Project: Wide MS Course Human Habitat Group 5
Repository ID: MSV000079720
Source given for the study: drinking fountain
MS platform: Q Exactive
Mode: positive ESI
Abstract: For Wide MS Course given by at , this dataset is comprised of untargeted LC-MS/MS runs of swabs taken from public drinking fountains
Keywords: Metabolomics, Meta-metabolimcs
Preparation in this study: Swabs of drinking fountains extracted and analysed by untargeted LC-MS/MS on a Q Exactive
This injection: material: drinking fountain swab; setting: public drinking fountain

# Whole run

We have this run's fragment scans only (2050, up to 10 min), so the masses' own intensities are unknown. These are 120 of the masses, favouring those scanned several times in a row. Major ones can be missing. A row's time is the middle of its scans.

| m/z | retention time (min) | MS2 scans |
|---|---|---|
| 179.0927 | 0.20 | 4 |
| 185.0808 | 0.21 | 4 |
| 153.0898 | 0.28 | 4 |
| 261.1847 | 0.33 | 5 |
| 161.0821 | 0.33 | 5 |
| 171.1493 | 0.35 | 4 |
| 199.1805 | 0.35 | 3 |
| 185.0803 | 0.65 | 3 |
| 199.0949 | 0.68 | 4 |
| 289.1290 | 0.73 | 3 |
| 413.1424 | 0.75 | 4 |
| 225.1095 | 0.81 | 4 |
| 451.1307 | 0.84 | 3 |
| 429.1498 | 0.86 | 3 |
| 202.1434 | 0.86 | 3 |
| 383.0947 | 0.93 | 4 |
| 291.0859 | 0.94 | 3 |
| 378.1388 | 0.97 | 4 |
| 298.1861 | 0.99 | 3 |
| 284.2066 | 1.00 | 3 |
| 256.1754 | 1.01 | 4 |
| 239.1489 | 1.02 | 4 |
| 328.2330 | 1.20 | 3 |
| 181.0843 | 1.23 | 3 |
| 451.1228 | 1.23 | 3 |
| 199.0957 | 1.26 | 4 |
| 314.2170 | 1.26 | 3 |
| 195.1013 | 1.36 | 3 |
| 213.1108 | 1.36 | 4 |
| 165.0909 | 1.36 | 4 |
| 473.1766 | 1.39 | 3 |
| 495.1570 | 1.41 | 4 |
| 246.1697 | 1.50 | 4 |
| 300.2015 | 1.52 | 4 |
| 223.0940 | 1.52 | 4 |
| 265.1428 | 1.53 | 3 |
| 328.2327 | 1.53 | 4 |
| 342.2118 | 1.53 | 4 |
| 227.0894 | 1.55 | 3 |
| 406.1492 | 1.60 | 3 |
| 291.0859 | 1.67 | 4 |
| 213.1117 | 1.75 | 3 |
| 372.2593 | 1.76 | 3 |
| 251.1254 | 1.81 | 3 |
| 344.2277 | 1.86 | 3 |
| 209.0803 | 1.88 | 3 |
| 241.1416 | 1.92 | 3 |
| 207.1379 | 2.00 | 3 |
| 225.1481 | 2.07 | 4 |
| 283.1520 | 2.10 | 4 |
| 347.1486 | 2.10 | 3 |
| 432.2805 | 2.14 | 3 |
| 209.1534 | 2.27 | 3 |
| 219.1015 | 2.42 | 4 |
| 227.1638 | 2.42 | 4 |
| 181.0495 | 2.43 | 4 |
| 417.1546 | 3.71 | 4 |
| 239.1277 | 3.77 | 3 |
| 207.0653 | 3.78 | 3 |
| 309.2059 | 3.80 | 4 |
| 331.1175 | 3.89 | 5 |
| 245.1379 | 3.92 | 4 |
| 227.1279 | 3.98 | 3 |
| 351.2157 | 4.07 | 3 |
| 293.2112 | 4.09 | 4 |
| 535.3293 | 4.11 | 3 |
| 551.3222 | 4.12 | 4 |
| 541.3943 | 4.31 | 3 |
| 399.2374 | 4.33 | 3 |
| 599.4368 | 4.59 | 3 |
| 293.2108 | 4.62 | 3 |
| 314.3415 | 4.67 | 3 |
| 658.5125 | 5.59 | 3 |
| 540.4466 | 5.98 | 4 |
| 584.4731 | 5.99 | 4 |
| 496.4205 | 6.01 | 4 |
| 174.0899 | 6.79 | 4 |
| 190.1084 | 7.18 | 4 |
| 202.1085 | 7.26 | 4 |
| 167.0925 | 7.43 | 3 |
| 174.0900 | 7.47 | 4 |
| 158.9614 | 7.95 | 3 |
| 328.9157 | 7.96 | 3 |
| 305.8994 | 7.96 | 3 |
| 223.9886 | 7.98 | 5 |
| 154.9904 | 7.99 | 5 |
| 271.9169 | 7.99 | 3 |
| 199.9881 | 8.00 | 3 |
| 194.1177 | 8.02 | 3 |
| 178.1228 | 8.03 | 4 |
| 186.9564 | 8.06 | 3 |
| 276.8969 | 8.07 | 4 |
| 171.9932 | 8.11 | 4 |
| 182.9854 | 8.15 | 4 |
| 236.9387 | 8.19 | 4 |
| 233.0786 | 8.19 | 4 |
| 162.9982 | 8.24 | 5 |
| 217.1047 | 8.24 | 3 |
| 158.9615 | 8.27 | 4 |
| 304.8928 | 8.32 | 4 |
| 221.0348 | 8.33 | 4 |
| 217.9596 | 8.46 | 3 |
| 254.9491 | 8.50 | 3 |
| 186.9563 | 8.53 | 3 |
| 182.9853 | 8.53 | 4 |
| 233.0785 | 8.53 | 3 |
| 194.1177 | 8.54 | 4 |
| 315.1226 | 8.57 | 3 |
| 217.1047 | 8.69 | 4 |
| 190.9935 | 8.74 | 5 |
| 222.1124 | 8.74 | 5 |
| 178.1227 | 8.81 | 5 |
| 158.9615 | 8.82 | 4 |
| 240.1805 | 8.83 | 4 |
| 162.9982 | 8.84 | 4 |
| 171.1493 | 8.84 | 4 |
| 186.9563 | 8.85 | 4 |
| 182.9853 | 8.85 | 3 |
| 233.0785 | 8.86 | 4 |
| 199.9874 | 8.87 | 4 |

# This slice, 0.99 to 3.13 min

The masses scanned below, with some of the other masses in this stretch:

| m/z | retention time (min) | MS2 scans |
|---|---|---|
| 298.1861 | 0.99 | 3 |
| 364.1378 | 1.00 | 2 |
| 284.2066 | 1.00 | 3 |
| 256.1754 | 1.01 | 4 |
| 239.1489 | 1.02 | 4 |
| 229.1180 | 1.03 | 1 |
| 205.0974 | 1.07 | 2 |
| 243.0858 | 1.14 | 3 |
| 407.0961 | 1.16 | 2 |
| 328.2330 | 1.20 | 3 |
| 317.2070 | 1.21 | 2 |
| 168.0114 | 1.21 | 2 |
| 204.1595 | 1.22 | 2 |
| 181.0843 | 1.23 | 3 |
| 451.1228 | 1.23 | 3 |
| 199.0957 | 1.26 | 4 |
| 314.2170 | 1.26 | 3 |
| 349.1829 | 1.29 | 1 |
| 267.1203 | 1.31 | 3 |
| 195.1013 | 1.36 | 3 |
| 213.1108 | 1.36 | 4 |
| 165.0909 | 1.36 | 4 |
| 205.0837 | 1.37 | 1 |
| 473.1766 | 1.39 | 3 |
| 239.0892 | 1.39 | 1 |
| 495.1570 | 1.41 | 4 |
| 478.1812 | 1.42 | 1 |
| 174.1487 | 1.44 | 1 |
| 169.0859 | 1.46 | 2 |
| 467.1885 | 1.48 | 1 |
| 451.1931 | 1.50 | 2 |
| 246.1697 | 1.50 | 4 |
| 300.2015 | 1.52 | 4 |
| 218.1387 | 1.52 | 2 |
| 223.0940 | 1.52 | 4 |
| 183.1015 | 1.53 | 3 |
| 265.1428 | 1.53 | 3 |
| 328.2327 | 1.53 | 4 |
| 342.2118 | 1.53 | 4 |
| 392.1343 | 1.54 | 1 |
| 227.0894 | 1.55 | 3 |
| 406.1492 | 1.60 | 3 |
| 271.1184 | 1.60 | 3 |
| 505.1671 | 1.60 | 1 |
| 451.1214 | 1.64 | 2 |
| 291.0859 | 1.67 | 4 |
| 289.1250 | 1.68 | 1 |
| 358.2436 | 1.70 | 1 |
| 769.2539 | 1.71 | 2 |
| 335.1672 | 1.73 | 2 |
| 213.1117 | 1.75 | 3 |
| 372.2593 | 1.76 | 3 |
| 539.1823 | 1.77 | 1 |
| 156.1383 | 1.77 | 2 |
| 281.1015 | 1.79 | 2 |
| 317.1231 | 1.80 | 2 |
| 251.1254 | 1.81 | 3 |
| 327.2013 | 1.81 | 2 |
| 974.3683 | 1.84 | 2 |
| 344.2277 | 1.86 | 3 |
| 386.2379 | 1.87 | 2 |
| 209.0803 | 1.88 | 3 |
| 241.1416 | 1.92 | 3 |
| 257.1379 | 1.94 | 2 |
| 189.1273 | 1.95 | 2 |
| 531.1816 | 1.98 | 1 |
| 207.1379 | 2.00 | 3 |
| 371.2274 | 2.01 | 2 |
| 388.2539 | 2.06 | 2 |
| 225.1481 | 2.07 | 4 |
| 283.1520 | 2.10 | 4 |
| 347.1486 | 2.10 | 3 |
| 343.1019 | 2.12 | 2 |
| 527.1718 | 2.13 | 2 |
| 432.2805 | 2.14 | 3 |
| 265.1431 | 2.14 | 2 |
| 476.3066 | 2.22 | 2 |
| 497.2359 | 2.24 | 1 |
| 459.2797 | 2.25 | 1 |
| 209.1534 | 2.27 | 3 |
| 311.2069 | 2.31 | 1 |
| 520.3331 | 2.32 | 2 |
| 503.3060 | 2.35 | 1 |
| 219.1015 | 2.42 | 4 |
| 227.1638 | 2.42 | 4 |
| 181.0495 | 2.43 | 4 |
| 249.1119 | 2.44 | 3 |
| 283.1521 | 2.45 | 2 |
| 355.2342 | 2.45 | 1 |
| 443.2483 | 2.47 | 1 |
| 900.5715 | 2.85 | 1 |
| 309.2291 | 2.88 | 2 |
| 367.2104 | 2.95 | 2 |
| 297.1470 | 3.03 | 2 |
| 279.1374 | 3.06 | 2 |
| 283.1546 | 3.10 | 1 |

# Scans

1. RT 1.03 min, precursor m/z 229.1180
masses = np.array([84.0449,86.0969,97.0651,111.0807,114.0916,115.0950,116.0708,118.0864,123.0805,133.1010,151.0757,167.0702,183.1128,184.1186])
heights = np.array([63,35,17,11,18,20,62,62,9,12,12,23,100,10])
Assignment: Tentatively Pyroglutamylvaline, CC(C)C(NC(=O)C1CCC(=O)N1)C(=O)O or a related isomer (C10H16N2O4, [M+H]+). Likely class: Carboxylic acids and derivatives.
Annotated peaks:
84.0449 = C4H6NO+
86.0969 = C5H12N+
97.0651 = C6H9O+
111.0807 = C7H11O+
114.0916 = C6H12NO+
116.0708 = C5H10NO2+
118.0864 = C5H12NO2+
123.0805 = C8H11O+
151.0757 = C9H11O2+ (loss of CH6N2O2)
167.0702 = C9H11O3+ (loss of CH6N2O)
183.1128 = C9H15N2O2+ (loss of CH2O2)

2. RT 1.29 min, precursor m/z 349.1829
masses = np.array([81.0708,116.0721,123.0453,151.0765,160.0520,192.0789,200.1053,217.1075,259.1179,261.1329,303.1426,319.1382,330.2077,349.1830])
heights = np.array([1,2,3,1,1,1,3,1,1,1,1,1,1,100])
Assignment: Losses from the precursor: C2H6O to 303.1426.

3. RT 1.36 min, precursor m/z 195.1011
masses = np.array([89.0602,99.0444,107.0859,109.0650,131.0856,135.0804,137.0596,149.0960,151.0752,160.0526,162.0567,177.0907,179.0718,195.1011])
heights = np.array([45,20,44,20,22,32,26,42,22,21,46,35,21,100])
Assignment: Likely formula C11H14O3 ([M+H]+, ion C11H15O3+).
Annotated peaks:
99.0444 = C5H7O2+ (loss of C6H8O)
107.0859 = C8H11+ (loss of C3H4O3)
109.0650 = C7H9O+ (loss of C4H6O2)
131.0856 = C10H11+ (loss of CH2O2 + H2O)
135.0804 = C9H11O+ (loss of C2H4O2)
137.0596 = C8H9O2+ (loss of C3H6O)
149.0960 = C10H13O+ (loss of CH2O2)
151.0752 = C9H11O2+ (loss of C2H4O)
177.0907 = C11H13O2+ (loss of H2O)
195.1011 = C11H15O3+ (precursor)

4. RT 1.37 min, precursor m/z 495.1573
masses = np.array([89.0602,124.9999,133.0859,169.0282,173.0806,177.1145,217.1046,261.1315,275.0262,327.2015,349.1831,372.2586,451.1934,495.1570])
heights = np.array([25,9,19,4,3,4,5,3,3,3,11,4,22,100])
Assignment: Small ions: 89.0602 C4H9O2+. Possible markers: 89.0602 (polyethylene glycol unit).

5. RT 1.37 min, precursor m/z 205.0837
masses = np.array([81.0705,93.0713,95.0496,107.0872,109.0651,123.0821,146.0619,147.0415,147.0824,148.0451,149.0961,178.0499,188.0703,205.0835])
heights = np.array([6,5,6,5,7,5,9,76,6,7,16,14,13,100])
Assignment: Ion formula probably C10H14NaO3+. A better scan would help confirm this.
Annotated peaks:
81.0705 = C6H9+
95.0496 = C6H7O+
109.0651 = C7H9O+ (loss of C3H5NaO2)
147.0415 = C7H8NaO2+ (loss of C3H6O)
205.0835 = C10H14NaO3+ (precursor)

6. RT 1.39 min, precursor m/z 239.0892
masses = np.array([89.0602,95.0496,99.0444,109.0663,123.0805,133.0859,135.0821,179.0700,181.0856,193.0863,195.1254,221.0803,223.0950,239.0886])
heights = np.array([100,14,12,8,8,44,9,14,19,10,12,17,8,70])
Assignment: Likely formula C10H16O5 ([M+Na]+, ion C10H16NaO5+).
Annotated peaks:
89.0602 = C4H9O2+
95.0496 = C6H7O+
99.0444 = C5H7O2+
123.0805 = C8H11O+
179.0700 = C10H11O3+
181.0856 = C10H13O3+
239.0886 = C10H16NaO5+ (precursor)

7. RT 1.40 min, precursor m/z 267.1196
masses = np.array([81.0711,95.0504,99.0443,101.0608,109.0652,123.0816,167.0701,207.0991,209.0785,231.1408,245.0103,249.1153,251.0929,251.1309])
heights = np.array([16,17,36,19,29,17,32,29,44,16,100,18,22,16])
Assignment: Losses from the precursor: C2H4O2 to 207.0991. Small ions: 109.0652 C7H9O+, 99.0443 C5H7O2+.

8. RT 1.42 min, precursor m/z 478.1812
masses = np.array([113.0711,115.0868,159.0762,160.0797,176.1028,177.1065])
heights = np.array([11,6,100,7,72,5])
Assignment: Small ions: 159.0762 C6H11N2O3+, 115.0868 C5H11N2O+, 113.0711 C5H9N2O+.

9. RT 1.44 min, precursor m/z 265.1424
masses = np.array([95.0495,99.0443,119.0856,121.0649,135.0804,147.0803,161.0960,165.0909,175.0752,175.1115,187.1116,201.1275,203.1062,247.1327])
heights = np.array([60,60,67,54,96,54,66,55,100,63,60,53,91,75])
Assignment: Losses from the precursor: H2O to 247.1327, CH2O2 + H2O to 201.1275, C6H10O4 to 119.0856. Ranked ion formulas (unconfirmed): C15H21O4+, score 0.84. Assuming C15H21O4+: fragment formulas: 247.1327 C15H19O3+, 203.1062 C13H15O2+, 201.1275 C14H17O+, 187.1116 C13H15O+, 175.1115 C12H15O+, 175.0752 C11H11O2+, 165.0909 C10H13O2+, 161.0960 C11H13O+, 147.0803 C10H11O+, 135.0804 C9H11O+, 121.0649 C8H9O+, 119.0856 C9H11+, 99.0443 C5H7O2+, 95.0495 C6H7O+. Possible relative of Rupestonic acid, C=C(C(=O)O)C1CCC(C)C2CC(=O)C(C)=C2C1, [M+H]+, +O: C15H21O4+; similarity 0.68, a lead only.

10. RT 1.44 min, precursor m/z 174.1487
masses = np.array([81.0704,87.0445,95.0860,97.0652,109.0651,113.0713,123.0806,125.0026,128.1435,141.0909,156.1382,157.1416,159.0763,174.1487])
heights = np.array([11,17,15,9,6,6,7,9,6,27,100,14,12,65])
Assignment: Likely formula C9H19NO2 ([M+H]+, ion C9H20NO2+).
Annotated peaks:
81.0704 = C6H9+
87.0445 = C4H7O2+ (loss of C5H13N)
95.0860 = C7H11+
97.0652 = C6H9O+
128.1435 = C8H18N+ (loss of CH2O2)
156.1382 = C9H18NO+ (loss of H2O)
174.1487 = C9H20NO2+ (precursor)

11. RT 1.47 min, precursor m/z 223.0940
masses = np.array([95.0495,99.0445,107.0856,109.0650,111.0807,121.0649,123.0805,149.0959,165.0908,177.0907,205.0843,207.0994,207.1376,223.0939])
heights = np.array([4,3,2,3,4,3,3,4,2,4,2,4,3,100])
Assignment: Ion formula probably C10H16NaO4+.
Annotated peaks:
95.0495 = C6H7O+
99.0445 = C5H7O2+
107.0856 = C8H11+
109.0650 = C7H9O+
111.0807 = C7H11O+
121.0649 = C8H9O+
123.0805 = C8H11O+
149.0959 = C10H13O+
165.0908 = C10H13O2+
205.0843 = C10H14NaO3+ (loss of H2O)
223.0939 = C10H16NaO4+ (precursor)

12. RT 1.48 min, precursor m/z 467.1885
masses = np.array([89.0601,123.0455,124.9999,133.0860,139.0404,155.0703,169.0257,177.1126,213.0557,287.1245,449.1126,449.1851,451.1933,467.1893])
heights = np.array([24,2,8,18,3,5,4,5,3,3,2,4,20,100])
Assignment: Likely formula C21H32O10 ([M+Na]+, ion C21H32NaO10+).
Annotated peaks:
89.0601 = C4H9O2+
155.0703 = C8H11O3+
169.0257 = C9H6NaO2+
177.1126 = C8H17O4+
213.0557 = C13H9O3+
287.1245 = C15H20NaO4+
467.1893 = C21H32NaO10+ (precursor)

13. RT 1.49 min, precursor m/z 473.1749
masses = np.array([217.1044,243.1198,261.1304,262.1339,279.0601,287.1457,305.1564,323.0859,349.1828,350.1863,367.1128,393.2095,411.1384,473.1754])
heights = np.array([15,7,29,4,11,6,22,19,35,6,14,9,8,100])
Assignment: Likely formula C16H35O12P ([M+Na]+, ion C16H35NaO12P+).
Possible structures for C16H35O12P [M+Na]+ (probability):
14% O=P(O)(O)OCCOCCOCCOCCOCCOCCOCCOCCO (in silico)
86% not listed
Annotated peaks:
217.1044 = C8H18NaO5+
243.1198 = C10H20NaO5+
261.1304 = C10H22NaO6+
279.0601 = C8H17NaO7P+
287.1457 = C12H24NaO6+
305.1564 = C12H26NaO7+
323.0859 = C10H21NaO8P+
349.1828 = C14H30NaO8+
367.1128 = C12H25NaO9P+
393.2095 = C16H34NaO9+ (loss of HPO3)
411.1384 = C14H29NaO10P+ (loss of C2H6O2)
473.1754 = C16H35NaO12P+ (precursor)

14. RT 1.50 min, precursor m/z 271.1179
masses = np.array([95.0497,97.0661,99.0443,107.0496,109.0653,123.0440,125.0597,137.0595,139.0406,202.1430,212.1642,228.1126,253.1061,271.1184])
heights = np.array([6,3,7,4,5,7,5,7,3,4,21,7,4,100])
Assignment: Losses from the precursor: HNCO to 228.1126, C6H10O4 to 125.0597, C6H10O5 to 109.0653. Small ions: 125.0597 C7H9O2+, 123.0440 C7H7O2+, 109.0653 C7H9O+, 107.0496 C7H7O+, 99.0443 C5H7O2+, 95.0497 C6H7O+.

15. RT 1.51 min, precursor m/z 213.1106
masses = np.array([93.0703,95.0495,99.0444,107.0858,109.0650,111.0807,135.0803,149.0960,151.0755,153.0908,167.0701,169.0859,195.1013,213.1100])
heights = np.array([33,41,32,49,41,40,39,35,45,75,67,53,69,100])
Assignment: Ion formula probably C9H18NaO4+. This spectrum alone may not be enough to confirm it.

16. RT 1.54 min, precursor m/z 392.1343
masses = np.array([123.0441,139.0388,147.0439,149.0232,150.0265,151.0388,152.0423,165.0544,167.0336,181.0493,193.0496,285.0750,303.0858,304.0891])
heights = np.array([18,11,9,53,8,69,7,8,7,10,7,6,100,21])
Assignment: Likely formula C19H18O8 ([M+NH4]+, ion C19H22NO8+).
Annotated peaks:
123.0441 = C7H7O2+
139.0388 = C7H7O3+
147.0439 = C9H7O2+
149.0232 = C8H5O3+
151.0388 = C8H7O3+
165.0544 = C9H9O3+
167.0336 = C8H7O4+
181.0493 = C9H9O4+
193.0496 = C10H9O4+
285.0750 = C16H13O5+
303.0858 = C16H15O6+ (loss of C3H7NO2)

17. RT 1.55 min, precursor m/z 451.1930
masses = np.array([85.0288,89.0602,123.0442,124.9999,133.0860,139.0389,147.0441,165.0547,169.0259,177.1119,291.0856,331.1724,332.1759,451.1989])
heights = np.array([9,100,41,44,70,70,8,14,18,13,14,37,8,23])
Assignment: Likely formula C16H35O12P ([M+H]+, ion C16H36O12P+).
Possible structures for C16H35O12P [M+H]+ (probability):
17% O=P(O)(O)OCCOCCOCCOCCOCCOCCOCCOCCO (in silico)
83% not listed
Annotated peaks:
85.0288 = C4H5O2+
89.0602 = C4H9O2+
123.0442 = C7H7O2+
124.9999 = C2H6O4P+
139.0389 = C7H7O3+
147.0441 = C9H7O2+
165.0547 = C9H9O3+
169.0259 = C4H10O5P+
177.1119 = C8H17O4+
451.1989 = C16H36O12P+ (precursor)

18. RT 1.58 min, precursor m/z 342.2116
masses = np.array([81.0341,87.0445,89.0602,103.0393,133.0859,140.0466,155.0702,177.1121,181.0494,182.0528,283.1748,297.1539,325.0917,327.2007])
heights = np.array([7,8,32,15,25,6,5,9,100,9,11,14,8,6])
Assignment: Ion formula probably C14H32NO8+.
Annotated peaks:
81.0341 = C5H5O+
87.0445 = C4H7O2+
89.0602 = C4H9O2+
103.0393 = C4H7O3+
155.0702 = C8H11O3+
177.1121 = C8H17O4+
181.0494 = C9H9O4+
283.1748 = C12H27O7+ (loss of C2H5NO)
297.1539 = C12H25O8+ (loss of C2H7N)

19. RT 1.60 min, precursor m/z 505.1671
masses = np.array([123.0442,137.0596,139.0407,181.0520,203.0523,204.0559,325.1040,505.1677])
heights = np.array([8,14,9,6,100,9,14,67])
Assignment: Tentatively Hovetrichoside A, COc1cc(C(CO)C(OC2OC(CO)C(O)C(O)C2O)c2ccc(O)c(OC)c2)ccc1O or a related isomer (C23H30O11, [M+Na]+). Likely class: Stilbenes.
Annotated peaks:
123.0442 = C7H7O2+
137.0596 = C8H9O2+
203.0523 = C6H12NaO6+
325.1040 = C17H18NaO5+
505.1677 = C23H30NaO11+ (precursor)

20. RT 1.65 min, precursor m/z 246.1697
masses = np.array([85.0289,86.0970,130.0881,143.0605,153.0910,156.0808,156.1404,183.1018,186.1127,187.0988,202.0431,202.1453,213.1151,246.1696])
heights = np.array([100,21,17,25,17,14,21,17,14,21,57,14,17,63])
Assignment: Ion formula C12H24NO4+; adduct and structure open.

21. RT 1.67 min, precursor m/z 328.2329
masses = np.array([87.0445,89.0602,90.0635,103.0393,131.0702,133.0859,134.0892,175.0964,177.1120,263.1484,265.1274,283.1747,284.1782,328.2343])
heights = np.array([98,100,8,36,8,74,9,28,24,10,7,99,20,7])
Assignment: Likely formula C14H30O7 ([M+NH4]+, ion C14H34NO7+). Likely class: Organooxygen compounds.
Annotated peaks:
87.0445 = C4H7O2+
89.0602 = C4H9O2+
103.0393 = C4H7O3+
131.0702 = C6H11O3+
175.0964 = C8H15O4+
177.1120 = C8H17O4+
283.1747 = C12H27O7+ (loss of C2H7N)
328.2343 = C14H34NO7+ (precursor)

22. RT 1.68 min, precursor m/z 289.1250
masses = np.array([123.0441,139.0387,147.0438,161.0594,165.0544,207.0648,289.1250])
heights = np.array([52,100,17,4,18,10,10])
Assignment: Small ions: 123.0441 C7H7O2+. Ranked ion formulas (unconfirmed): C11H22NaO7+, score 0.32.

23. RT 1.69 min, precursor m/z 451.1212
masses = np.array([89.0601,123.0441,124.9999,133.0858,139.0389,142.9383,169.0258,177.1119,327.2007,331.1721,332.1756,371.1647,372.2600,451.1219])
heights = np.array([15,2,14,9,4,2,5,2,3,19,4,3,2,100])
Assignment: Losses from the precursor: SO3 to 371.1647. Small ions: 139.0389 C7H7O3+, 123.0441 C7H7O2+, 89.0601 C4H9O2+. Possible markers: 89.0601 (polyethylene glycol unit).

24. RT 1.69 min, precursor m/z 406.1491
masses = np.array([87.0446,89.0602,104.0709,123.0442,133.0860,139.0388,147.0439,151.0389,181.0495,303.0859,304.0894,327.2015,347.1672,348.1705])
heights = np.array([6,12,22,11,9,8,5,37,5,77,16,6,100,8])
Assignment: Likely formula C20H23NO8 ([M+H]+, ion C20H24NO8+).
Possible structures for C20H23NO8 [M+H]+ (probability):
14% O=C(O)CCCNCc1c(O)cc(O)c2c1OC(c1ccc(O)c(O)c1)C(O)C2 (in silico)
86% not listed
Annotated peaks:
87.0446 = C4H7O2+
89.0602 = C4H9O2+
104.0709 = C4H10NO2+
123.0442 = C7H7O2+
139.0388 = C7H7O3+
147.0439 = C9H7O2+
151.0389 = C8H7O3+
181.0495 = C9H9O4+
303.0859 = C16H15O6+

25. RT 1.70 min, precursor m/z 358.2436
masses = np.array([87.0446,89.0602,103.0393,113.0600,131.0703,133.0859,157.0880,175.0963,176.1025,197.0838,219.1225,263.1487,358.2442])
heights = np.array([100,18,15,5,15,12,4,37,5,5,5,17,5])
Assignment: Small ions: 131.0703 C6H11O3+, 113.0600 C6H9O2+, 103.0393 C4H7O3+, 89.0602 C4H9O2+, 87.0446 C4H7O2+. Possible markers: 89.0602 (polyethylene glycol unit).

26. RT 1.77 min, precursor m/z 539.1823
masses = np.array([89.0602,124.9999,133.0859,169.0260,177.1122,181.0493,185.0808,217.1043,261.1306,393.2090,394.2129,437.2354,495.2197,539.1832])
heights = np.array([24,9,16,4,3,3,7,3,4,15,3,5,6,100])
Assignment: Small ions: 89.0602 C4H9O2+. Possible markers: 89.0602 (polyethylene glycol unit).

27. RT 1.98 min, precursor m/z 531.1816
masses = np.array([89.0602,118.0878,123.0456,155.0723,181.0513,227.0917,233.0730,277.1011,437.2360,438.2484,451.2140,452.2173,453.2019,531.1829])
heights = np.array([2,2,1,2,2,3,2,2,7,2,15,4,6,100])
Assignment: Ion formula probably C25H32NaO11+. This ion alone may not settle the call.

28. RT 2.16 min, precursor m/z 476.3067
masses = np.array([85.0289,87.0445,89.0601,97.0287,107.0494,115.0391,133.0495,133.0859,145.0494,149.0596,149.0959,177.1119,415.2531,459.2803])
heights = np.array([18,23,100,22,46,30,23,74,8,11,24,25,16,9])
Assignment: [M+NH4]+ of C20H42O11, probably decaethylene glycol, OCCOCCOCCOCCOCCOCCOCCOCCOCCOCCO. Likely class: Organooxygen compounds.
Possible structures for C20H42O11 [M+NH4]+ (probability):
83% decaethylene glycol, OCCOCCOCCOCCOCCOCCOCCOCCOCCOCCO
17% not listed
Annotated peaks:
85.0289 = C4H5O2+
87.0445 = C4H7O2+
89.0601 = C4H9O2+ (*CCOCCO)
97.0287 = C5H5O2+
107.0494 = C7H7O+
115.0391 = C5H7O3+
133.0495 = C5H9O4+
145.0494 = C6H9O4+
149.0596 = C9H9O2+
149.0959 = C10H13O+
177.1119 = C8H17O4+ (*CCOCCOCCOCCO)
415.2531 = C18H39O10+ (*OCCOCCOCCOCCOCCOCCOCCOCCOCCO)
459.2803 = C20H43O11+ (loss of NH3)

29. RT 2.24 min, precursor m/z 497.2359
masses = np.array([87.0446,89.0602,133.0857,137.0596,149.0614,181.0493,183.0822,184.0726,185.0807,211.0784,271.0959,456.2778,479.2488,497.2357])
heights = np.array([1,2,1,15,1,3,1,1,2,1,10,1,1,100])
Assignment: Comes out with scan 28, and the two masses fit one molecule, C20H42O11, as [M+NH4]+ there and [M+K]+ here. Going by this scan only: Small ions: 89.0602 C4H9O2+, 87.0446 C4H7O2+.

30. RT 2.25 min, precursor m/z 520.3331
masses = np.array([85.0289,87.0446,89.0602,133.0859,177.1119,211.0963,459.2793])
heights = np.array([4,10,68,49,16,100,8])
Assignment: [M+NH4]+ of C22H46O12, probably undecaethylene glycol, OCCOCCOCCOCCOCCOCCOCCOCCOCCOCCOCCO. Likely class: Organooxygen compounds.
Possible structures for C22H46O12 [M+NH4]+ (probability):
75% undecaethylene glycol, OCCOCCOCCOCCOCCOCCOCCOCCOCCOCCOCCO
25% not listed
Annotated peaks:
85.0289 = C4H5O2+
87.0446 = C4H7O2+
89.0602 = C4H9O2+ (*CCOCCO)
177.1119 = C8H17O4+ (*CCOCCOCCOCCO)
211.0963 = C11H15O4+
459.2793 = C20H43O11+ (*OCCOCCOCCOCCOCCOCCOCCOCCOCCOCCO)

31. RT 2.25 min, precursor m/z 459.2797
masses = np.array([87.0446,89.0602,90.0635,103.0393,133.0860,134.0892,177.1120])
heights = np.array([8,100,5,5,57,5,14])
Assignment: Appears at about the same time as scan 28, and the two masses fit one molecule, C20H42O11, as [M+NH4]+ there and [M+H]+ here. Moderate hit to decaethylene glycol, OCCOCCOCCOCCOCCOCCOCCOCCOCCOCCO; C20H42O11 as [M+H]+. The formula is firmer than the structure. Class: Organic oxygen compounds > Organooxygen compounds.
Annotated peaks:
87.0446 = C4H7O2+
89.0602 = C4H9O2+
177.1120 = C8H17O4+

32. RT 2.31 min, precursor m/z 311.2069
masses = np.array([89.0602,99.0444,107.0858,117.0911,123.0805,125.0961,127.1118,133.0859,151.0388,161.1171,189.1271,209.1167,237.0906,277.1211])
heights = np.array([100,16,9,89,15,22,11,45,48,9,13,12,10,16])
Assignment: Small ions: 161.1171 C8H17O3+, 117.0911 C6H13O2+, 107.0858 C8H11+, 99.0444 C5H7O2+, 89.0602 C4H9O2+. Possible markers: 89.0602 (polyethylene glycol unit).

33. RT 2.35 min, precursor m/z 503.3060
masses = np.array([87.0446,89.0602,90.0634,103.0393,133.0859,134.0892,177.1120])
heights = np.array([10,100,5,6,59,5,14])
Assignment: Elutes with scan 30, and together they fit one molecule, C22H46O12, as [M+NH4]+ there and [M+H]+ here. Putatively undecaethylene glycol (C22H46O12, [M+H]+): OCCOCCOCCOCCOCCOCCOCCOCCOCCOCCOCCO. (Organic oxygen compounds > Organooxygen compounds).
Annotated peaks:
87.0446 = C4H7O2+
89.0602 = C4H9O2+ (*CCOCCO)
177.1120 = C8H17O4+ (*CCOCCOCCOCCO)

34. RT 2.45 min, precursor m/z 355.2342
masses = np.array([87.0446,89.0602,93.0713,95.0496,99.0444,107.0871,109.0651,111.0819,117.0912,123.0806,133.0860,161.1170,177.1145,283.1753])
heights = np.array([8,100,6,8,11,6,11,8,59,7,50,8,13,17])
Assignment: Small ions: 161.1170 C8H17O3+, 123.0806 C8H11O+, 117.0912 C6H13O2+, 109.0651 C7H9O+, 99.0444 C5H7O2+, 95.0496 C6H7O+, 89.0602 C4H9O2+, 87.0446 C4H7O2+. Possible markers: 89.0602 (polyethylene glycol unit).

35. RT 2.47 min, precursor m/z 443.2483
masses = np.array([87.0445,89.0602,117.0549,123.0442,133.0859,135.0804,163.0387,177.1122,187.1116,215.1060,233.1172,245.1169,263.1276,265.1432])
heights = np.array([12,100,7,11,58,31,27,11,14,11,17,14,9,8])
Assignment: Likely formula C19H38O11 ([M+H]+, ion C19H39O11+).
Possible structures for C19H38O11 [M+H]+ (probability):
18% O=C(O)CCOCCOCCOCCOCCOCCOCCOCCOCCO
6% COC(=O)COCCOCCOCCOCCOCCOCCOCCOCCO
76% not listed
Annotated peaks:
87.0445 = C4H7O2+
89.0602 = C4H9O2+
117.0549 = C5H9O3+
123.0442 = C7H7O2+
135.0804 = C9H11O+
163.0387 = C9H7O3+
177.1122 = C8H17O4+
187.1116 = C13H15O+
215.1060 = C14H15O2+
233.1172 = C14H17O3+

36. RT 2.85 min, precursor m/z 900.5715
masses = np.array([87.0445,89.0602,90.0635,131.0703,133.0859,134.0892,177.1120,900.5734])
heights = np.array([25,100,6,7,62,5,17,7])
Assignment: Ion formula probably C40H86NO20+.
Annotated peaks:
87.0445 = C4H7O2+
89.0602 = C4H9O2+
131.0703 = C6H11O3+
177.1120 = C8H17O4+
900.5734 = C40H86NO20+ (precursor)

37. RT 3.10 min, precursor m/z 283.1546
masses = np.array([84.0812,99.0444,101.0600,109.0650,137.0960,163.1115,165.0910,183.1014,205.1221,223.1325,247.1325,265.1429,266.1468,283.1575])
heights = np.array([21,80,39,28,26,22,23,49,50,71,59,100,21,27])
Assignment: Losses from the precursor: C6H10O4 to 137.0960. Small ions: 163.1115 C11H15O+, 137.0960 C9H13O+, 109.0650 C7H9O+, 101.0600 C5H9O2+, 99.0444 C5H7O2+, 84.0812 C5H10N+. Possible markers: 84.0812 (lysine or pipecolate immonium).

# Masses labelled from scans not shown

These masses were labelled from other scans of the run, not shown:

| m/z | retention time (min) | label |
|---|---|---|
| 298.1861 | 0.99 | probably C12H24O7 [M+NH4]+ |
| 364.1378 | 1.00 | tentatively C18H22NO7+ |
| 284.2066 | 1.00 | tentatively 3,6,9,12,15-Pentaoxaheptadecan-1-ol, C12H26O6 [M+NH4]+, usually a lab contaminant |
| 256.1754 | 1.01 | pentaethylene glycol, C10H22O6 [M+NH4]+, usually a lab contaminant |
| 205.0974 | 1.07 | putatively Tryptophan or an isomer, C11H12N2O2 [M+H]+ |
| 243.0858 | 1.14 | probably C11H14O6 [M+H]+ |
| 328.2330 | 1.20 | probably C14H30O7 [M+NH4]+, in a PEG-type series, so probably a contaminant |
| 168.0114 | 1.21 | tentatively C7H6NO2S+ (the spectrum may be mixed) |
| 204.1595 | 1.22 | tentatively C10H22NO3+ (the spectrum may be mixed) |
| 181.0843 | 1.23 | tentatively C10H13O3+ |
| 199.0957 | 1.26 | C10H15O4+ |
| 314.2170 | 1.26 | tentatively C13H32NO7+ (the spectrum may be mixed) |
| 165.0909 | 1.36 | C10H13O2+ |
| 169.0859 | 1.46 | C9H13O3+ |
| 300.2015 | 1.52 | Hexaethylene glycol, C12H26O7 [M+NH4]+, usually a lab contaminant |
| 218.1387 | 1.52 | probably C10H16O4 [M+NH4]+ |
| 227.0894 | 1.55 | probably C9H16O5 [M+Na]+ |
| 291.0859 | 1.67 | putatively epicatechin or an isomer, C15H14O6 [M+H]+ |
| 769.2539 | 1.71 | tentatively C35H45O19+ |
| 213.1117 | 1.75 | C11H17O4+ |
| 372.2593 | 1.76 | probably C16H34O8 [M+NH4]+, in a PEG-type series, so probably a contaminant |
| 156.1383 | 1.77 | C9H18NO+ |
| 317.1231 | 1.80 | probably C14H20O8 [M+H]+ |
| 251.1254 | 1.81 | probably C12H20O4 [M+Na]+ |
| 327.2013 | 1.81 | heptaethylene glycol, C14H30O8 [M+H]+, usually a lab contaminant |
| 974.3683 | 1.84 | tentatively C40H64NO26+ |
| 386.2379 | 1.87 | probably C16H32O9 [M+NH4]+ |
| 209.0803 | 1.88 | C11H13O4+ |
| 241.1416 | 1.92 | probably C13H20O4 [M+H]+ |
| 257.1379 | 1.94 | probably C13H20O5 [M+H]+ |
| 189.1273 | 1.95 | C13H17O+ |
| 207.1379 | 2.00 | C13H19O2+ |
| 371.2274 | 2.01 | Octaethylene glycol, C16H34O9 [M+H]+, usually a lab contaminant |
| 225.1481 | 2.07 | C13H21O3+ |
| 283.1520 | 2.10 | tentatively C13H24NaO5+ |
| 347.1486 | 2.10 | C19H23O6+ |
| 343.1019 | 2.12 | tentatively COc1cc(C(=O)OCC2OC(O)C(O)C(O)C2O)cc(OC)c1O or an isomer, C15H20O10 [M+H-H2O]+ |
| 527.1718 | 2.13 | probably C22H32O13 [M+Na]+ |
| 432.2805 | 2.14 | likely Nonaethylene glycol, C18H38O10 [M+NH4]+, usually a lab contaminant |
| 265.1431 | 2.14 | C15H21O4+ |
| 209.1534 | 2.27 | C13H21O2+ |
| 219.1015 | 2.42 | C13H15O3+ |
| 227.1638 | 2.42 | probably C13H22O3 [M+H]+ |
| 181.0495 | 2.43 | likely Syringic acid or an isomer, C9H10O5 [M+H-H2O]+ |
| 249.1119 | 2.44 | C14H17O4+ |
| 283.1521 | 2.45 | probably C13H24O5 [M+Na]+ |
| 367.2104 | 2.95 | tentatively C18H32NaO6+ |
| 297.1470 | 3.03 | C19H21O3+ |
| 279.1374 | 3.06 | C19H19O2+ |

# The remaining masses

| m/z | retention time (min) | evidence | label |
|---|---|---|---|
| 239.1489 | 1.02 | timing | probably [M+H]+ of the molecule that gives 256.1754 (pentaethylene glycol), usually a lab contaminant |
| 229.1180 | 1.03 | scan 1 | tentatively Pyroglutamylvaline or an isomer, C10H16N2O4 [M+H]+ |
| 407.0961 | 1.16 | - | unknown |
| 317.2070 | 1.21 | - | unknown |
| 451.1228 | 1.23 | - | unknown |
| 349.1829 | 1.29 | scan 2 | unknown |
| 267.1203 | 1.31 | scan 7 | unknown |
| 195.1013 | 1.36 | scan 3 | probably C11H14O3 [M+H]+ |
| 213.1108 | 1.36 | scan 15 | tentatively C9H18NaO4+ |
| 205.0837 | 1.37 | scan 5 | tentatively C10H14NaO3+ |
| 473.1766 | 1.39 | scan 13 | probably C16H35O12P [M+Na]+ |
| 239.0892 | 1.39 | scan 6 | probably C10H16O5 [M+Na]+ |
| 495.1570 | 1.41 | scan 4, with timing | probably [M+2Na-H]+ of the molecule that gives 473.1766 (C16H35O12P) |
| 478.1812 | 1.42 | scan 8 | unknown |
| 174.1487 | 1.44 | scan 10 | probably C9H19NO2 [M+H]+ |
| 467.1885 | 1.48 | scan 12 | probably C21H32O10 [M+Na]+ |
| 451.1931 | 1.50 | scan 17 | probably C16H35O12P [M+H]+ |
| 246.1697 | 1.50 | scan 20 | probably C12H24NO4+ |
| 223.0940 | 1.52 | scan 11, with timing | probably [M+Na]+ of the molecule that gives 218.1387 (C10H16O4) |
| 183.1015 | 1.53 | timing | probably [M+H-H2O]+ of the molecule that gives 218.1387 (C10H16O4) |
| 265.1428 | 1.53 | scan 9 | unknown |
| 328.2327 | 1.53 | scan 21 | probably C14H30O7 [M+NH4]+, in a PEG-type series, so probably a contaminant |
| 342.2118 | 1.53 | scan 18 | tentatively C14H32NO8+ |
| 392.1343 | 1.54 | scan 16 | probably C19H18O8 [M+NH4]+ |
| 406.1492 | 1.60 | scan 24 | probably C20H23NO8 [M+H]+ |
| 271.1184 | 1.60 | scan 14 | unknown |
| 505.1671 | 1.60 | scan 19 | tentatively Hovetrichoside A or an isomer, C23H30O11 [M+Na]+ |
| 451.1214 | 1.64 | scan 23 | unknown |
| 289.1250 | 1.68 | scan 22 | unknown |
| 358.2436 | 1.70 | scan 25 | unknown |
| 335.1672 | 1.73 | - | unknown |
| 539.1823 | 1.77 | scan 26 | unknown |
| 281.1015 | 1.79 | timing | probably [M+H-2H2O]+ of the molecule that gives 317.1231 (C14H20O8) |
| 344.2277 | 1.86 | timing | probably [M+NH4]+ of the molecule that gives 327.2013 (heptaethylene glycol), usually a lab contaminant |
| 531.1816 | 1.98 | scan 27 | tentatively C25H32NaO11+ |
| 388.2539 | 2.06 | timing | probably [M+NH4]+ of the molecule that gives 371.2274 (Octaethylene glycol), usually a lab contaminant |
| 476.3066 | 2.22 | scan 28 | likely decaethylene glycol, C20H42O11 [M+NH4]+, usually a lab contaminant |
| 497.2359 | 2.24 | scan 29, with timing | probably [M+K]+ of the molecule that gives 476.3066 (likely decaethylene glycol), usually a lab contaminant |
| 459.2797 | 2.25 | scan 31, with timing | probably [M+H]+ of the molecule that gives 476.3066 (likely decaethylene glycol), usually a lab contaminant |
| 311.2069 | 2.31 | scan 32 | unknown |
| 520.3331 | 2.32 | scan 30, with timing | probably [M+NH4]+ of the molecule that gives 503.3060 (putatively undecaethylene glycol), usually a lab contaminant |
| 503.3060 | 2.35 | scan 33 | putatively undecaethylene glycol, C22H46O12 [M+H]+, usually a lab contaminant |
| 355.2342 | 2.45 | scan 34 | unknown |
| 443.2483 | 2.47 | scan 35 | probably C19H38O11 [M+H]+ |
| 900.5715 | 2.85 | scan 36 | tentatively C40H86NO20+, in a PEG-type series, so probably a contaminant |
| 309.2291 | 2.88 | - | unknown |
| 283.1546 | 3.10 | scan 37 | unknown |

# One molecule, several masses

- At 1.01 min, 2 masses probably come from one molecule, pentaethylene glycol (C10H22O6), usually a lab contaminant: 256.1754 [M+NH4]+ and 239.1489 [M+H]+.
- At 1.39 min, 2 masses probably come from one molecule, C16H35O12P: 473.1766 [M+Na]+ and 495.1570 [M+2Na-H]+.
- At 1.52 min, 3 masses probably come from one molecule, C10H16O4: 218.1387 [M+NH4]+, 223.0940 [M+Na]+ and 183.1015 [M+H-H2O]+.
- At 1.80 min, 2 masses probably come from one molecule, C14H20O8: 317.1231 [M+H]+ and 281.1015 [M+H-2H2O]+.
- At 1.81 min, 2 masses probably come from one molecule, heptaethylene glycol (C14H30O8), usually a lab contaminant: 327.2013 [M+H]+ and 344.2277 [M+NH4]+.
- At 2.01 min, 2 masses probably come from one molecule, Octaethylene glycol (C16H34O9), usually a lab contaminant: 371.2274 [M+H]+ and 388.2539 [M+NH4]+.
- At 2.22 min, 3 masses probably come from one molecule, likely decaethylene glycol (C20H42O11), usually a lab contaminant: 476.3066 [M+NH4]+, 459.2797 [M+H]+ and 497.2359 [M+K]+.
- At 2.35 min, 2 masses probably come from one molecule, putatively undecaethylene glycol (C22H46O12), usually a lab contaminant: 503.3060 [M+H]+ and 520.3331 [M+NH4]+.